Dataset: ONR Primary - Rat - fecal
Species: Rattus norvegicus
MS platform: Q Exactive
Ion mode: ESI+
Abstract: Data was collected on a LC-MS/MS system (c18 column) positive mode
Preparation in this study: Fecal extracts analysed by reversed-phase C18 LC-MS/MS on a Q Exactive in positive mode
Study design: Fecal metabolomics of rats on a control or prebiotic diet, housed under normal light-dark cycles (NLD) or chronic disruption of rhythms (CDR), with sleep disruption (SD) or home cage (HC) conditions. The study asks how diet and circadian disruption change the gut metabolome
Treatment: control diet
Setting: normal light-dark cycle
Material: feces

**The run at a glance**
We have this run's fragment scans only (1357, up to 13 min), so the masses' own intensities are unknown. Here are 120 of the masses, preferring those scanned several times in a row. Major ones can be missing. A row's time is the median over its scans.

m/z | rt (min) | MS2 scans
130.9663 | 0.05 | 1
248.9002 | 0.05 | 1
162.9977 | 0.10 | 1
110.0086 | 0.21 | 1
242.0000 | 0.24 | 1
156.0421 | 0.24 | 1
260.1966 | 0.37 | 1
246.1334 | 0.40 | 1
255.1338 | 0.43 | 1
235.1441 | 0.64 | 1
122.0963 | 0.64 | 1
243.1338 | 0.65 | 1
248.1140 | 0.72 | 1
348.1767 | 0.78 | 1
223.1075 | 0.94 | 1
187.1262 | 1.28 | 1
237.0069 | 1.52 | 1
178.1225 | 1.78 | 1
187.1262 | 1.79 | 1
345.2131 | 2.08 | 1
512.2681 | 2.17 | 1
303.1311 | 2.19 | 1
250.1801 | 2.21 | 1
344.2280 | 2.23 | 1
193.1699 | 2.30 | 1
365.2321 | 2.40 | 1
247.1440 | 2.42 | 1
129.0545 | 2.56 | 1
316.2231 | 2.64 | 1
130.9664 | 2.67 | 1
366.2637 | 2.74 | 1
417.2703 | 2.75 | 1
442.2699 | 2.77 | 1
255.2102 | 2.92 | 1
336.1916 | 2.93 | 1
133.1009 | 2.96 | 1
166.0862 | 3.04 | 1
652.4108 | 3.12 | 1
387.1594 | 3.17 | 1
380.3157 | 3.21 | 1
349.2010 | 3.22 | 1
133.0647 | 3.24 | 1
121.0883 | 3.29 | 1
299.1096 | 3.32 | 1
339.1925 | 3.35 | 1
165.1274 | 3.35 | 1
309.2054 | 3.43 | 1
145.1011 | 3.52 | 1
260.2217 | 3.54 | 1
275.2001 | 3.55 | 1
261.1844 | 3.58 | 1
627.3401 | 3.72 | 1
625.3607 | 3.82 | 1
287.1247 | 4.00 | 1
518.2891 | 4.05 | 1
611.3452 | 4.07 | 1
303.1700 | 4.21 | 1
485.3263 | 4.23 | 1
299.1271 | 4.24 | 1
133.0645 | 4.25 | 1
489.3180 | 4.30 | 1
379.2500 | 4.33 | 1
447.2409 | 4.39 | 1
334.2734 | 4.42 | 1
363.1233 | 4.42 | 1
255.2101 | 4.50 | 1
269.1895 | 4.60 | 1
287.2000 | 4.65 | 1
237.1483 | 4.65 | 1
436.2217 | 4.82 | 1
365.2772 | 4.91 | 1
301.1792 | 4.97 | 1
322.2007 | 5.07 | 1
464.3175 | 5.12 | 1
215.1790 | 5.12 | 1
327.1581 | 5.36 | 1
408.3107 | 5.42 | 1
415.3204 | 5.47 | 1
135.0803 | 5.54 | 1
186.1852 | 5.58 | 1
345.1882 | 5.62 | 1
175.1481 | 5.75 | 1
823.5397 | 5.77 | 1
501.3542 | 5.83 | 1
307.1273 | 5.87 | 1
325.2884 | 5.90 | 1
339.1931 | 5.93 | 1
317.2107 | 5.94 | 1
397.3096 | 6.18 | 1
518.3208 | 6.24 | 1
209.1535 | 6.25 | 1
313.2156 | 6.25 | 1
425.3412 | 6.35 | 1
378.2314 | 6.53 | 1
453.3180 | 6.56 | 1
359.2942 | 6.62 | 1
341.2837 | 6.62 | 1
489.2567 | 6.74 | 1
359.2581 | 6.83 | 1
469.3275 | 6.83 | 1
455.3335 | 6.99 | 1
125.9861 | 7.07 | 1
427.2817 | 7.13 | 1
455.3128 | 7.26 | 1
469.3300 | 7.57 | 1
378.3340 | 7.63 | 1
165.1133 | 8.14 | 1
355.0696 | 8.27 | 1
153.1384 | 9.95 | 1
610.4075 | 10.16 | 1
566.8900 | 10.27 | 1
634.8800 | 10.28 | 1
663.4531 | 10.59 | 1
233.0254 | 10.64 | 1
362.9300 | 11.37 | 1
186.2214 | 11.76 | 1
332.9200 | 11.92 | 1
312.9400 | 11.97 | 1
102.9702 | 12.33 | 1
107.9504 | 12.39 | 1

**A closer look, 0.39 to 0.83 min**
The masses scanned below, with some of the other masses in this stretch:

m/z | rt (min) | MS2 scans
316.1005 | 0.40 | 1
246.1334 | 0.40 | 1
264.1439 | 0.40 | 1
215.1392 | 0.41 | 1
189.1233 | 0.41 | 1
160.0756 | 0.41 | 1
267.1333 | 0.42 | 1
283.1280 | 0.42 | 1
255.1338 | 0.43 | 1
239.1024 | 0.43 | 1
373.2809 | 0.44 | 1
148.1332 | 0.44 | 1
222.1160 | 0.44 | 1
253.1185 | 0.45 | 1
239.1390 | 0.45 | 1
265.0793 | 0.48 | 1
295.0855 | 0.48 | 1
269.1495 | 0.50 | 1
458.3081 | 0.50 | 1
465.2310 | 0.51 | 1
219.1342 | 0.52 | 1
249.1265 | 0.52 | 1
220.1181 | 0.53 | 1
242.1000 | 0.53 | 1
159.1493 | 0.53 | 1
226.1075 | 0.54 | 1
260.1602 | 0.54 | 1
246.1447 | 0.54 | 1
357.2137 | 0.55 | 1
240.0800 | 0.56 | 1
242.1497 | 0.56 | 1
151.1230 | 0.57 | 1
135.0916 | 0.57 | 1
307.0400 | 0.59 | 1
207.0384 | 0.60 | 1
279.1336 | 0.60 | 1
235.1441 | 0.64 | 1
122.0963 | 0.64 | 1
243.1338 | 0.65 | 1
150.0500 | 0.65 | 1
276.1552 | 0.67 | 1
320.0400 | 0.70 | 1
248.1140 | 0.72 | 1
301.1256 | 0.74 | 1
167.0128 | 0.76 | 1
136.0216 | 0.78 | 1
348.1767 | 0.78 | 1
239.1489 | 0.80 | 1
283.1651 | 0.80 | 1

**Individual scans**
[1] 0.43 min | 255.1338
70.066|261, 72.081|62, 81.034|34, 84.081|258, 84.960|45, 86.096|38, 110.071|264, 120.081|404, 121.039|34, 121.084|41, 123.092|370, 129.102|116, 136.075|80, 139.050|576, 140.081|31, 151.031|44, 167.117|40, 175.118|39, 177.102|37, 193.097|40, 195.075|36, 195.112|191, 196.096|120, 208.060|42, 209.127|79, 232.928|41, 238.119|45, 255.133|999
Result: Tentative composition C12H19N2O4+. (p = 0.70).
Fragment ions: 70.066 = C4H8N+ loss of C8H11NO4; 72.081 = C4H10N+ loss of C8H9NO4; 81.034 = C5H5O+ loss of C7H14N2O3; 84.081 = C5H10N+ loss of C7H9NO4; 86.096 = C5H12N+ loss of C7H7NO4; 120.081 = C8H10N+ loss of C4H9NO4; 121.039 = C6H5N2O+ loss of C6H14O3; 123.092 = C7H11N2+ loss of C5H8O4; 129.102 = C6H13N2O+ loss of C6H6O3; 136.075 = C8H10NO+ loss of C4H9NO3; 139.050 = C6H7N2O2+ loss of C6H12O2; 167.117 = C9H15N2O+ loss of C3H4O3; 177.102 = C10H13N2O+ loss of C2H6O3; 193.097 = C10H13N2O2+ loss of C2H6O2; 195.112 = C10H15N2O2+ loss of C2H4O2; 196.096 = C10H14NO3+ loss of C2H5NO; 255.133 = C12H19N2O4+ precursor

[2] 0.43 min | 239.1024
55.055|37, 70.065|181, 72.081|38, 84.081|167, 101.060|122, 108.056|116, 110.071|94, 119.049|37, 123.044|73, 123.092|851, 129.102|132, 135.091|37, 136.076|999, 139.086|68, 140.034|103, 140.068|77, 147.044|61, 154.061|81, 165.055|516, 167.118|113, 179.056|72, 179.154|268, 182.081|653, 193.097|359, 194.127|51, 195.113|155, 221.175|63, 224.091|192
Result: [M+H]+ of C11H14N2O4; probably Gly-Tyr, NCC(=O)NC(Cc1ccc(O)cc1)C(=O)O or a near isomer. (p = 0.76). Class: Carboxylic acids and derivatives.
Fragment ions: 70.065 = C4H8N+ loss of C7H7NO4; 84.081 = C5H10N+ loss of C6H5NO4; 101.060 = C5H9O2+ loss of C6H6N2O2; 123.044 = C7H7O2+ loss of C4H8N2O2; 123.092 = C7H11N2+ loss of C4H4O4; 136.076 = C8H10NO+ loss of C3H5NO3; 139.086 = C7H11N2O+ loss of C4H4O3; 140.034 = C6H6NO3+ loss of C5H9NO; 147.044 = C9H7O2+ loss of C2H8N2O2; 165.055 = C9H9O3+ loss of C2H6N2O; 167.118 = C9H15N2O+ loss of C2O3; 182.081 = C9H12NO3+ loss of C2H3NO; 193.097 = C10H13N2O2+ loss of CH2O2; 195.113 = C10H15N2O2+ loss of CO2

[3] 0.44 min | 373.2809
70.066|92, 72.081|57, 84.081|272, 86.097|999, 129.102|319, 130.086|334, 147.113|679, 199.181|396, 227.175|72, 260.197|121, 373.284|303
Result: C18H36N4O4, seen as [M+H]+. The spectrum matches isoleucylisoleucyllysine, CCC(C)C(N)C(=O)NC(C(=O)NC(CCCCN)C(=O)O)C(C)CC (MSI level 2). Stereochemistry is not determined.
Fragment ions: 70.066 = C4H8N+; 72.081 = C4H10N+; 84.081 = C5H10N+; 86.097 = C5H12N+; 129.102 = C6H13N2O+; 130.086 = C6H12NO2+; 147.113 = C6H15N2O2+; 199.181 = C11H23N2O+ loss of C7H14N2O3; 227.175 = C12H23N2O2+ loss of C6H14N2O2; 260.197 = C12H26N3O3+ loss of C6H11NO; 373.284 = C18H37N4O4+ precursor

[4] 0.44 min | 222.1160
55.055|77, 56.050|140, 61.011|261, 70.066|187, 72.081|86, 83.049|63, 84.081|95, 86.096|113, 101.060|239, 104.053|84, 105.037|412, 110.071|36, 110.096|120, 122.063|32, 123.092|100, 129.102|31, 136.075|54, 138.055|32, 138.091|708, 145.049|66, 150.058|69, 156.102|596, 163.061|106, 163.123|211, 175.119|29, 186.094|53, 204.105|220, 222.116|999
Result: Likely formula C9H19NO3S ([M+H]+, ion C9H20NO3S+). (p = 0.96).
Fragment ions: 55.055 = C4H7+ loss of C5H13NO3S; 56.050 = C3H6N+ loss of C6H14O3S; 61.011 = C2H5S+ loss of C7H15NO3; 70.066 = C4H8N+ loss of C5H12O3S; 72.081 = C4H10N+ loss of C5H10O3S; 83.049 = C5H7O+; 84.081 = C5H10N+ loss of C4H10O3S; 86.096 = C5H12N+ loss of C4H8O3S; 101.060 = C5H9O2+ loss of C4H11NOS; 104.053 = C4H10NS+ loss of C5H10O3; 105.037 = C4H9OS+ loss of C5H11NO2; 110.096 = C7H12N+; 122.063 = C4H12NOS+ loss of C5H8O2; 136.075 = C8H10NO+; 138.091 = C8H12NO+; 150.058 = C5H12NO2S+ loss of C4H8O; 156.102 = C8H14NO2+; 204.105 = C9H18NO2S+ loss of H2O; 222.116 = C9H20NO3S+ precursor

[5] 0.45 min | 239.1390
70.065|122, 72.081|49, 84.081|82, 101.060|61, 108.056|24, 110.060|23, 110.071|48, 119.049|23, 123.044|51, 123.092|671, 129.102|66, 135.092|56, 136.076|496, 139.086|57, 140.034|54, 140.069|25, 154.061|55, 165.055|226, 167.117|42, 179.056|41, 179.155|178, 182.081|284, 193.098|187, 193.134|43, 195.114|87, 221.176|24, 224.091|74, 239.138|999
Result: Composition C12H19N2O3+; not identified further. (p = 0.94).
Fragment ions: 70.065 = C4H8N+ loss of C8H11NO3; 72.081 = C4H10N+ loss of C8H9NO3; 84.081 = C5H10N+ loss of C7H9NO3; 101.060 = C5H9O2+ loss of C7H10N2O; 123.044 = C7H7O2+ loss of C5H12N2O; 123.092 = C7H11N2+ loss of C5H8O3; 129.102 = C6H13N2O+ loss of C6H6O2; 135.092 = C8H11N2+ loss of C4H8O3; 136.076 = C8H10NO+ loss of C4H9NO2; 139.086 = C7H11N2O+ loss of C5H8O2; 140.034 = C6H6NO3+ loss of C6H13N; 165.055 = C9H9O3+ loss of C3H10N2; 167.117 = C9H15N2O+ loss of C3H4O2; 182.081 = C9H12NO3+ loss of C3H7N; 193.098 = C10H13N2O2+ loss of C2H6O; 193.134 = C11H17N2O+ loss of CH2O2; 195.114 = C10H15N2O2+ loss of C2H4O; 239.138 = C12H19N2O3+ precursor

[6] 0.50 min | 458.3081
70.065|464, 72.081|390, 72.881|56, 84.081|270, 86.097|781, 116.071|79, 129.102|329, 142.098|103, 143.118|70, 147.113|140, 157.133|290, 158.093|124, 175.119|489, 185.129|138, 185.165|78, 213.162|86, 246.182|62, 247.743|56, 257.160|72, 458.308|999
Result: Likely formula C20H39N7O5 ([M+H]+, ion C20H40N7O5+). (p = 0.92).
Fragment ions: 70.065 = C4H8N+; 72.081 = C4H10N+; 84.081 = C5H10N+; 86.097 = C5H12N+; 116.071 = C5H10NO2+; 129.102 = C6H13N2O+; 142.098 = C6H12N3O+; 143.118 = C7H15N2O+; 147.113 = C6H15N2O2+; 157.133 = C8H17N2O+; 158.093 = C6H12N3O2+; 175.119 = C6H15N4O2+; 185.129 = C9H17N2O2+; 185.165 = C10H21N2O+; 246.182 = C11H24N3O3+; 257.160 = C11H21N4O3+; 458.308 = C20H40N7O5+ precursor

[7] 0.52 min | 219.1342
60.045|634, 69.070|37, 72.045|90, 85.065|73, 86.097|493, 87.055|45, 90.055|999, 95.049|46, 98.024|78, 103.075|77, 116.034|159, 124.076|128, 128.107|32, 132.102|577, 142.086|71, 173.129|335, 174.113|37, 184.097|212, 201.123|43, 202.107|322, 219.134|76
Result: Likely formula C9H18N2O4 ([M+H]+, ion C9H19N2O4+). (p = 0.95).
Possible structures for C9H18N2O4 [M+H]+ (probability): 0.47 Pantothenamide, CC(C)(CO)C(O)C(=O)NCCC(N)=O; 0.04 CC(C)(CN)C(O)C(=O)NCCC(=O)O; 0.49 not listed
Fragment ions: 60.045 = C2H6NO+ loss of C7H13NO3; 72.045 = C3H6NO+ loss of C6H13NO3; 85.065 = C5H9O+ loss of C4H10N2O3; 86.097 = C5H12N+ loss of C4H7NO4; 87.055 = C3H7N2O+ loss of C6H12O3; 90.055 = C3H8NO2+ loss of C6H11NO2; 95.049 = C6H7O+; 98.024 = C4H4NO2+; 103.075 = C5H11O2+ loss of C4H8N2O2; 116.034 = C4H6NO3+ loss of C5H13NO; 124.076 = C7H10NO+; 132.102 = C6H14NO2+ loss of C3H5NO2; 142.086 = C7H12NO2+ loss of C2H7NO2; 173.129 = C8H17N2O2+ loss of CH2O2; 184.097 = C9H14NO3+ loss of H2O + NH3; 201.123 = C9H17N2O3+ loss of H2O; 202.107 = C9H16NO4+ loss of NH3; 219.134 = C9H19N2O4+ precursor

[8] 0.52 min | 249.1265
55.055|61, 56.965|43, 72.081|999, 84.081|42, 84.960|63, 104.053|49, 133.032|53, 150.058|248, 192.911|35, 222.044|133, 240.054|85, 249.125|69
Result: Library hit: CSCCC(NC(=O)C(N)C(C)C)C(=O)O; C10H20N2O3S; [M+H]+.
Fragment ions: 55.055 = C4H7+ loss of C6H14N2O3S; 72.081 = C4H10N+ valine immonium; 84.081 = C5H10N+ loss of C5H11NO3S; 104.053 = C4H10NS+ loss of C6H11NO3; 133.032 = C5H9O2S+ loss of C5H12N2O; 150.058 = C5H12NO2S+ loss of C5H9NO; 249.125 = C10H21N2O3S+ precursor

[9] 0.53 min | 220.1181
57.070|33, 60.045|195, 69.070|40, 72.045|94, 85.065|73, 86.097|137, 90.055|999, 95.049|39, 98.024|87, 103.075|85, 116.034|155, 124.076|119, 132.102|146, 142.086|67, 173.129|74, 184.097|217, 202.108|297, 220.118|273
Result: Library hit: pantothenic acid; C9H17NO5; [M+H]+; CC(C)(CO)C(O)C(=O)NCCC(=O)O.
Fragment ions: 57.070 = C4H9+ loss of C5H9NO5; 69.070 = C5H9+ loss of C4H9NO5; 72.045 = C3H6NO+ loss of C6H12O4; 85.065 = C5H9O+ loss of C4H9NO4; 86.097 = C5H12N+ loss of C4H6O5; 90.055 = C3H8NO2+ loss of C6H10O3; 95.049 = C6H7O+; 98.024 = C4H4NO2+; 103.075 = C5H11O2+ loss of C4H7NO3; 116.034 = C4H6NO3+ loss of C5H12O2; 124.076 = C7H10NO+; 142.086 = C7H12NO2+ loss of C2H6O3; 184.097 = C9H14NO3+ loss of 2 H2O; 202.108 = C9H16NO4+ loss of H2O; 220.118 = C9H18NO5+ precursor

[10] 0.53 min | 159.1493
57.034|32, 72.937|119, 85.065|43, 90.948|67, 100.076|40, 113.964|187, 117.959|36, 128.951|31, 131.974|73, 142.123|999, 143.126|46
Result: Likely formula C8H18N2O ([M+H]+, ion C8H19N2O+). (p = 0.96).
Possible structures for C8H18N2O [M+H]+ (probability): 0.05 N-(3-aminopropyl)pentanamide, CCCCC(=O)NCCCN (in silico); 0.05 putrescine-C4:0, CCCC(=O)NCCCCN; 0.03 5-amino-N-propylpentanamide, CCCNC(=O)CCCCN; 0.87 not listed
Fragment ions: 85.065 = C5H9O+ loss of C3H10N2; 142.123 = C8H16NO+ loss of NH3

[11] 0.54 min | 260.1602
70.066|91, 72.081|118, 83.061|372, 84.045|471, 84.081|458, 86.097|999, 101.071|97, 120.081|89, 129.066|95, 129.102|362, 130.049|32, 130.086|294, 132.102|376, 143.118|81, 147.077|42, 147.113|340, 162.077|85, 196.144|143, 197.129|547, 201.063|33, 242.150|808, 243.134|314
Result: Likely formula C11H21N3O4 ([M+H]+, ion C11H22N3O4+). (p = 0.95). Class: Carboxylic acids and derivatives.
Possible structures for C11H21N3O4 [M+H]+ (probability): 0.10 Gln-Ile, CCC(C)C(NC(=O)C(N)CCC(N)=O)C(=O)O; 0.06 Gln-Leu, CC(C)CC(NC(=O)C(N)CCC(N)=O)C(=O)O; 0.84 not listed
Fragment ions: 70.066 = C4H8N+ loss of C7H14N2O4; 72.081 = C4H10N+ loss of C7H12N2O4; 83.061 = C4H7N2+ loss of C7H15NO4; 84.045 = C4H6NO+ loss of C7H16N2O3; 84.081 = C5H10N+ loss of C6H12N2O4; 86.097 = C5H12N+ loss of C6H10N2O4; 101.071 = C4H9N2O+ loss of C7H13NO3; 120.081 = C8H10N+; 129.066 = C5H9N2O2+ loss of C6H13NO2; 129.102 = C6H13N2O+ loss of C5H9NO3; 130.086 = C6H12NO2+ loss of C5H10N2O2; 132.102 = C6H14NO2+ loss of C5H8N2O2; 143.118 = C7H15N2O+ loss of C4H7NO3; 147.077 = C5H11N2O3+ loss of C6H11NO; 147.113 = C6H15N2O2+ loss of C5H7NO2; 162.077 = C6H12NO4+ loss of C5H10N2; 196.144 = C10H18N3O+ loss of CH2O2 + H2O; 197.129 = C10H17N2O2+ loss of CH5NO2; 242.150 = C11H20N3O3+ loss of H2O; 243.134 = C11H19N2O4+ loss of NH3

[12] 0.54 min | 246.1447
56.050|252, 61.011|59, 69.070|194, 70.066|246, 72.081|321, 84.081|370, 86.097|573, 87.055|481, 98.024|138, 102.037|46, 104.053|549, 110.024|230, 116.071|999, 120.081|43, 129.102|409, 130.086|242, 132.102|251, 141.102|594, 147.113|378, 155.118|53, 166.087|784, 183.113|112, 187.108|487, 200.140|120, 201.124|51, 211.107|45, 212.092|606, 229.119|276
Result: Likely formula C10H19N3O4 ([M+H]+, ion C10H20N3O4+). (p = 0.90). Class: Carboxylic acids and derivatives.
Possible structures for C10H19N3O4 [M+H]+ (probability): 0.18 Asparaginyl-Isoleucine, CCC(C)C(NC(=O)C(N)CC(N)=O)C(=O)O; 0.04 Asn-Leu, CC(C)CC(NC(=O)C(N)CC(N)=O)C(=O)O; 0.78 not listed
Fragment ions: 56.050 = C3H6N+ loss of C7H14N2O4; 69.070 = C5H9+ loss of C5H11N3O4; 70.066 = C4H8N+ loss of C6H12N2O4; 72.081 = C4H10N+ loss of C6H10N2O4; 84.081 = C5H10N+ loss of C5H10N2O4; 86.097 = C5H12N+ loss of C5H8N2O4; 87.055 = C3H7N2O+ loss of C7H13NO3; 98.024 = C4H4NO2+ loss of C6H16N2O2; 110.024 = C5H4NO2+; 116.071 = C5H10NO2+ loss of C5H10N2O2; 120.081 = C8H10N+; 129.102 = C6H13N2O+ loss of C4H7NO3; 130.086 = C6H12NO2+ loss of C4H8N2O2; 132.102 = C6H14NO2+ loss of C4H6N2O2; 141.102 = C7H13N2O+ loss of C3H7NO3; 147.113 = C6H15N2O2+ loss of C4H5NO2; 155.118 = C8H15N2O+ loss of C2H5NO3; 166.087 = C9H12NO2+; 183.113 = C9H15N2O2+ loss of CH5NO2; 187.108 = C8H15N2O3+ loss of C2H5NO; 200.140 = C9H18N3O2+ loss of CH2O2; 201.124 = C9H17N2O3+ loss of CH3NO; 229.119 = C10H17N2O4+ loss of NH3

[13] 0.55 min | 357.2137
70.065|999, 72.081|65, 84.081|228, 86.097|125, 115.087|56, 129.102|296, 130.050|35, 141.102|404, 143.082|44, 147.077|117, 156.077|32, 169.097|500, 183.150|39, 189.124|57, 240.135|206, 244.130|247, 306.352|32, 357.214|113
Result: Likely formula C16H28N4O5 ([M+H]+, ion C16H29N4O5+). (p = 0.99).
Possible structures for C16H28N4O5 [M+H]+ (probability): 0.22 CC(NC(=O)C(C)NC(=O)C1CCCN1)C(=O)NC(C(=O)O)C(C)C (in silico); 0.78 not listed
Fragment ions: 70.065 = C4H8N+; 72.081 = C4H10N+; 84.081 = C5H10N+; 86.097 = C5H12N+; 115.087 = C5H11N2O+; 129.102 = C6H13N2O+; 141.102 = C7H13N2O+; 143.082 = C6H11N2O2+; 147.077 = C5H11N2O3+; 169.097 = C8H13N2O2+ loss of C8H16N2O3; 189.124 = C8H17N2O3+ loss of C8H12N2O2; 244.130 = C10H18N3O4+ loss of C6H11NO; 357.214 = C16H29N4O5+ precursor

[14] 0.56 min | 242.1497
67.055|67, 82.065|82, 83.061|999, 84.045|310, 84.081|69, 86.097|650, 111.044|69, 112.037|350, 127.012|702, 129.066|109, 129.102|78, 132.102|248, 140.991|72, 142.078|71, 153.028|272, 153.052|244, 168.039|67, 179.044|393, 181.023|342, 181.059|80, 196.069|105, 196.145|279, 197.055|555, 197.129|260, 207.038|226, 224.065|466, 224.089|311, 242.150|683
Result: Composition C11H20N3O3+; not identified further. Another ion of the same compound would help confirm this.

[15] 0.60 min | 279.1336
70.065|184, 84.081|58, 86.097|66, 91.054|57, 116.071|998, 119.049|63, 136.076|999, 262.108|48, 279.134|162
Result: C14H18N2O4, seen as [M+H]+. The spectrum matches tyrosyl-proline, NC(Cc1ccc(O)cc1)C(=O)N1CCCC1C(=O)O (MSI level 2).
Fragment ions: 70.065 = C4H8N+ pyrrolinium (proline/pyrrolidine immonium); 84.081 = C5H10N+ loss of C9H9NO4; 86.097 = C5H12N+ loss of C9H7NO4; 91.054 = C7H7+ benzyl/tropylium; 116.071 = C5H10NO2+ loss of C9H9NO2; 119.049 = C8H7O+ loss of C6H12N2O3; 136.076 = C8H10NO+ tyrosine immonium; 262.108 = C14H16NO4+ loss of NH3; 279.134 = C14H19N2O4+ precursor

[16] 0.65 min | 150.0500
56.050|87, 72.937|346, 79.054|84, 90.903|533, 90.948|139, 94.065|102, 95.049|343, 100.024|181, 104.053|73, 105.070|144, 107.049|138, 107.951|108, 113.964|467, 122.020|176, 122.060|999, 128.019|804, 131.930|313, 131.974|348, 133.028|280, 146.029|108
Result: Losses from the precursor: C2H4 to 122.020. Fragments with one fitting formula: 105.070 C8H9+, 79.054 C6H7+. Formula: undetermined. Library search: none.

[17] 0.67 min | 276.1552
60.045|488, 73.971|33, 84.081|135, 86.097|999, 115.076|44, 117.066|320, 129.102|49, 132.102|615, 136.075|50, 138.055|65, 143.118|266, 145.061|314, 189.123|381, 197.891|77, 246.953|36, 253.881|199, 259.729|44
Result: Likely formula C11H21N3O5 ([M+H]+, ion C11H22N3O5+). (p = 1.00).
Possible structures for C11H21N3O5 [M+H]+ (probability): 0.18 Ser-Gly-Leu, CC(C)CC(NC(=O)CNC(=O)C(N)CO)C(=O)O; 0.05 Ser-Gly-Ile, CCC(C)C(NC(=O)CNC(=O)C(N)CO)C(=O)O; 0.77 not listed
Fragment ions: 60.045 = C2H6NO+; 84.081 = C5H10N+ loss of C6H12N2O5; 86.097 = C5H12N+ loss of C6H10N2O5; 115.076 = C6H11O2+ loss of C5H11N3O3; 117.066 = C4H9N2O2+ loss of C7H13NO3; 129.102 = C6H13N2O+ loss of C5H9NO4; 132.102 = C6H14NO2+ loss of C5H8N2O3; 136.075 = C8H10NO+; 138.055 = C7H8NO2+; 143.118 = C7H15N2O+ loss of C4H7NO4; 145.061 = C5H9N2O3+ loss of C6H13NO2; 189.123 = C8H17N2O3+ loss of C3H5NO2

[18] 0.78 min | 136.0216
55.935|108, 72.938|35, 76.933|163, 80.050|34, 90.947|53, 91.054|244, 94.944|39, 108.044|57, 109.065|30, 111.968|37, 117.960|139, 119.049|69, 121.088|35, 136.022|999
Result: Likely inorganic or metal-containing ion. (p = 0.80)

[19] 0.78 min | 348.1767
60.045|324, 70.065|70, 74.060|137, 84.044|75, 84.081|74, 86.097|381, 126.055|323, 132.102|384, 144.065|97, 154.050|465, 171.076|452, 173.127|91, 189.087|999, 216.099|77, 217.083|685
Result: Likely formula C14H25N3O7 ([M+H]+, ion C14H26N3O7+). (p = 0.97).
Possible structures for C14H25N3O7 [M+H]+ (probability): 0.24 Ser-Glu-Leu, CC(C)CC(NC(=O)C(CCC(=O)O)NC(=O)C(N)CO)C(=O)O; 0.07 Ser-Glu-Ile, CCC(C)C(NC(=O)C(CCC(=O)O)NC(=O)C(N)CO)C(=O)O; 0.69 not listed
Fragment ions: 60.045 = C2H6NO+; 70.065 = C4H8N+; 74.060 = C3H8NO+; 84.044 = C4H6NO+; 84.081 = C5H10N+; 86.097 = C5H12N+; 126.055 = C6H8NO2+; 132.102 = C6H14NO2+; 144.065 = C6H10NO3+; 154.050 = C7H8NO3+ loss of C7H18N2O4; 171.076 = C7H11N2O3+ loss of C7H15NO4; 189.087 = C7H13N2O4+ loss of C7H13NO3; 217.083 = C8H13N2O5+ loss of C6H13NO2

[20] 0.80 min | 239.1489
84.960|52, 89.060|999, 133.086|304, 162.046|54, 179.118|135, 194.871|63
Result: Likely pentaethylene glycol, OCCOCCOCCOCCOCCO (C10H22O6, [M+H]+). (p = 0.83). Class: Organooxygen compounds.
Possible structures for C10H22O6 [M+H]+ (probability): 0.83 pentaethylene glycol, OCCOCCOCCOCCOCCO; 0.17 not listed
Fragment ions: 89.060 = C4H9O2+ loss of C6H14O4; 133.086 = C6H13O3+ loss of C4H10O3

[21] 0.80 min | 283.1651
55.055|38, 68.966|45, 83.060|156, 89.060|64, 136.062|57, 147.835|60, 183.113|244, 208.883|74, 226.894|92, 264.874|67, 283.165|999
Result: Tentative composition C14H23N2O4+. Another ion of the same compound would help confirm this. (p = 0.54).
Fragment ions: 55.055 = C4H7+; 83.060 = C4H7N2+; 183.113 = C9H15N2O2+ loss of C5H8O2; 283.165 = C14H23N2O4+ precursor

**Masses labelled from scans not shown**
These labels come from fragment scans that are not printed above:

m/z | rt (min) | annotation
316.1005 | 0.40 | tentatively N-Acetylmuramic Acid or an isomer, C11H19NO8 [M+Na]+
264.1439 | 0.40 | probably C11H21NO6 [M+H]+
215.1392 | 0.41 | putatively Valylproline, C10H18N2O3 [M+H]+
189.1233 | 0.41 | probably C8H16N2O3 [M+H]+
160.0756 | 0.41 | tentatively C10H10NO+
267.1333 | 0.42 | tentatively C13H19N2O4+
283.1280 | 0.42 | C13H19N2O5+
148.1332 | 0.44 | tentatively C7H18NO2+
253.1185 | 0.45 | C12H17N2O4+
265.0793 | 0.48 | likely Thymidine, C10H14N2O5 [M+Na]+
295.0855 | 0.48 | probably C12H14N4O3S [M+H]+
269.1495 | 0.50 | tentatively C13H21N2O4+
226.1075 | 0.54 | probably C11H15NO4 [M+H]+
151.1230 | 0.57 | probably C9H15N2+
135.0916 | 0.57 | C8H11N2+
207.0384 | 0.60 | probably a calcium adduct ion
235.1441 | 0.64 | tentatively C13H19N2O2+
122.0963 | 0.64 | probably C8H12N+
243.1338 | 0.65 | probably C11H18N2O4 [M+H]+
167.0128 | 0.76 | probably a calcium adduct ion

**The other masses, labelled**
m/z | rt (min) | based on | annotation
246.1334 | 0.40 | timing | probably [M+H-H2O]+ of the molecule that gives 264.1439 (C11H21NO6)
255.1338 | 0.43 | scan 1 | tentatively C12H19N2O4+
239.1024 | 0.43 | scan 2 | likely Gly-Tyr or an isomer, C11H14N2O4 [M+H]+
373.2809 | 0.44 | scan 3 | putatively isoleucylisoleucyllysine or an isomer, C18H36N4O4 [M+H]+
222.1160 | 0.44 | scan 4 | probably C9H19NO3S [M+H]+
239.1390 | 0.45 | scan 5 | C12H19N2O3+
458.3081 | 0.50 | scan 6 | probably C20H39N7O5 [M+H]+
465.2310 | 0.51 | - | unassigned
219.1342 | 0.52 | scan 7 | probably C9H18N2O4 [M+H]+
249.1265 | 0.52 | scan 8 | putatively CSCCC(NC(=O)C(N)C(C)C)C(=O)O, C10H20N2O3S [M+H]+
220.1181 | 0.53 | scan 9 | putatively pantothenic acid, C9H17NO5 [M+H]+
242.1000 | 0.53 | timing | probably [M+Na]+ of the molecule that gives 220.1181 (putatively pantothenic acid)
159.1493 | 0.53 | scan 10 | probably C8H18N2O [M+H]+
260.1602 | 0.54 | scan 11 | probably C11H21N3O4 [M+H]+
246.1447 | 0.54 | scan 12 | probably C10H19N3O4 [M+H]+
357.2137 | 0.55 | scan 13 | probably C16H28N4O5 [M+H]+
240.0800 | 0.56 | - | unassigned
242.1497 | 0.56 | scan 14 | probably C11H20N3O3+
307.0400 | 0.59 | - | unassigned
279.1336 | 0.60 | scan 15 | putatively tyrosyl-proline, C14H18N2O4 [M+H]+
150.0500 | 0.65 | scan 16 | unassigned
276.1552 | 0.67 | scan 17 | probably C11H21N3O5 [M+H]+
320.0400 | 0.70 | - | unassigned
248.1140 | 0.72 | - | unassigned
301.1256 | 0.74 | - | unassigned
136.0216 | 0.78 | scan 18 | probably an inorganic or metal-containing ion
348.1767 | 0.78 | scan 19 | probably C14H25N3O7 [M+H]+
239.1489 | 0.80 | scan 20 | likely pentaethylene glycol, C10H22O6 [M+H]+, usually a lab contaminant
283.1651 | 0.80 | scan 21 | tentatively C14H23N2O4+

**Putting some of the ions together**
- At 0.40 min, 2 masses probably come from one molecule, C11H21NO6: 264.1439 [M+H]+ and 246.1334 [M+H-H2O]+.
- At 0.53 min, 2 masses probably come from one molecule, putatively pantothenic acid (C9H17NO5): 220.1181 [M+H]+ and 242.1000 [M+Na]+.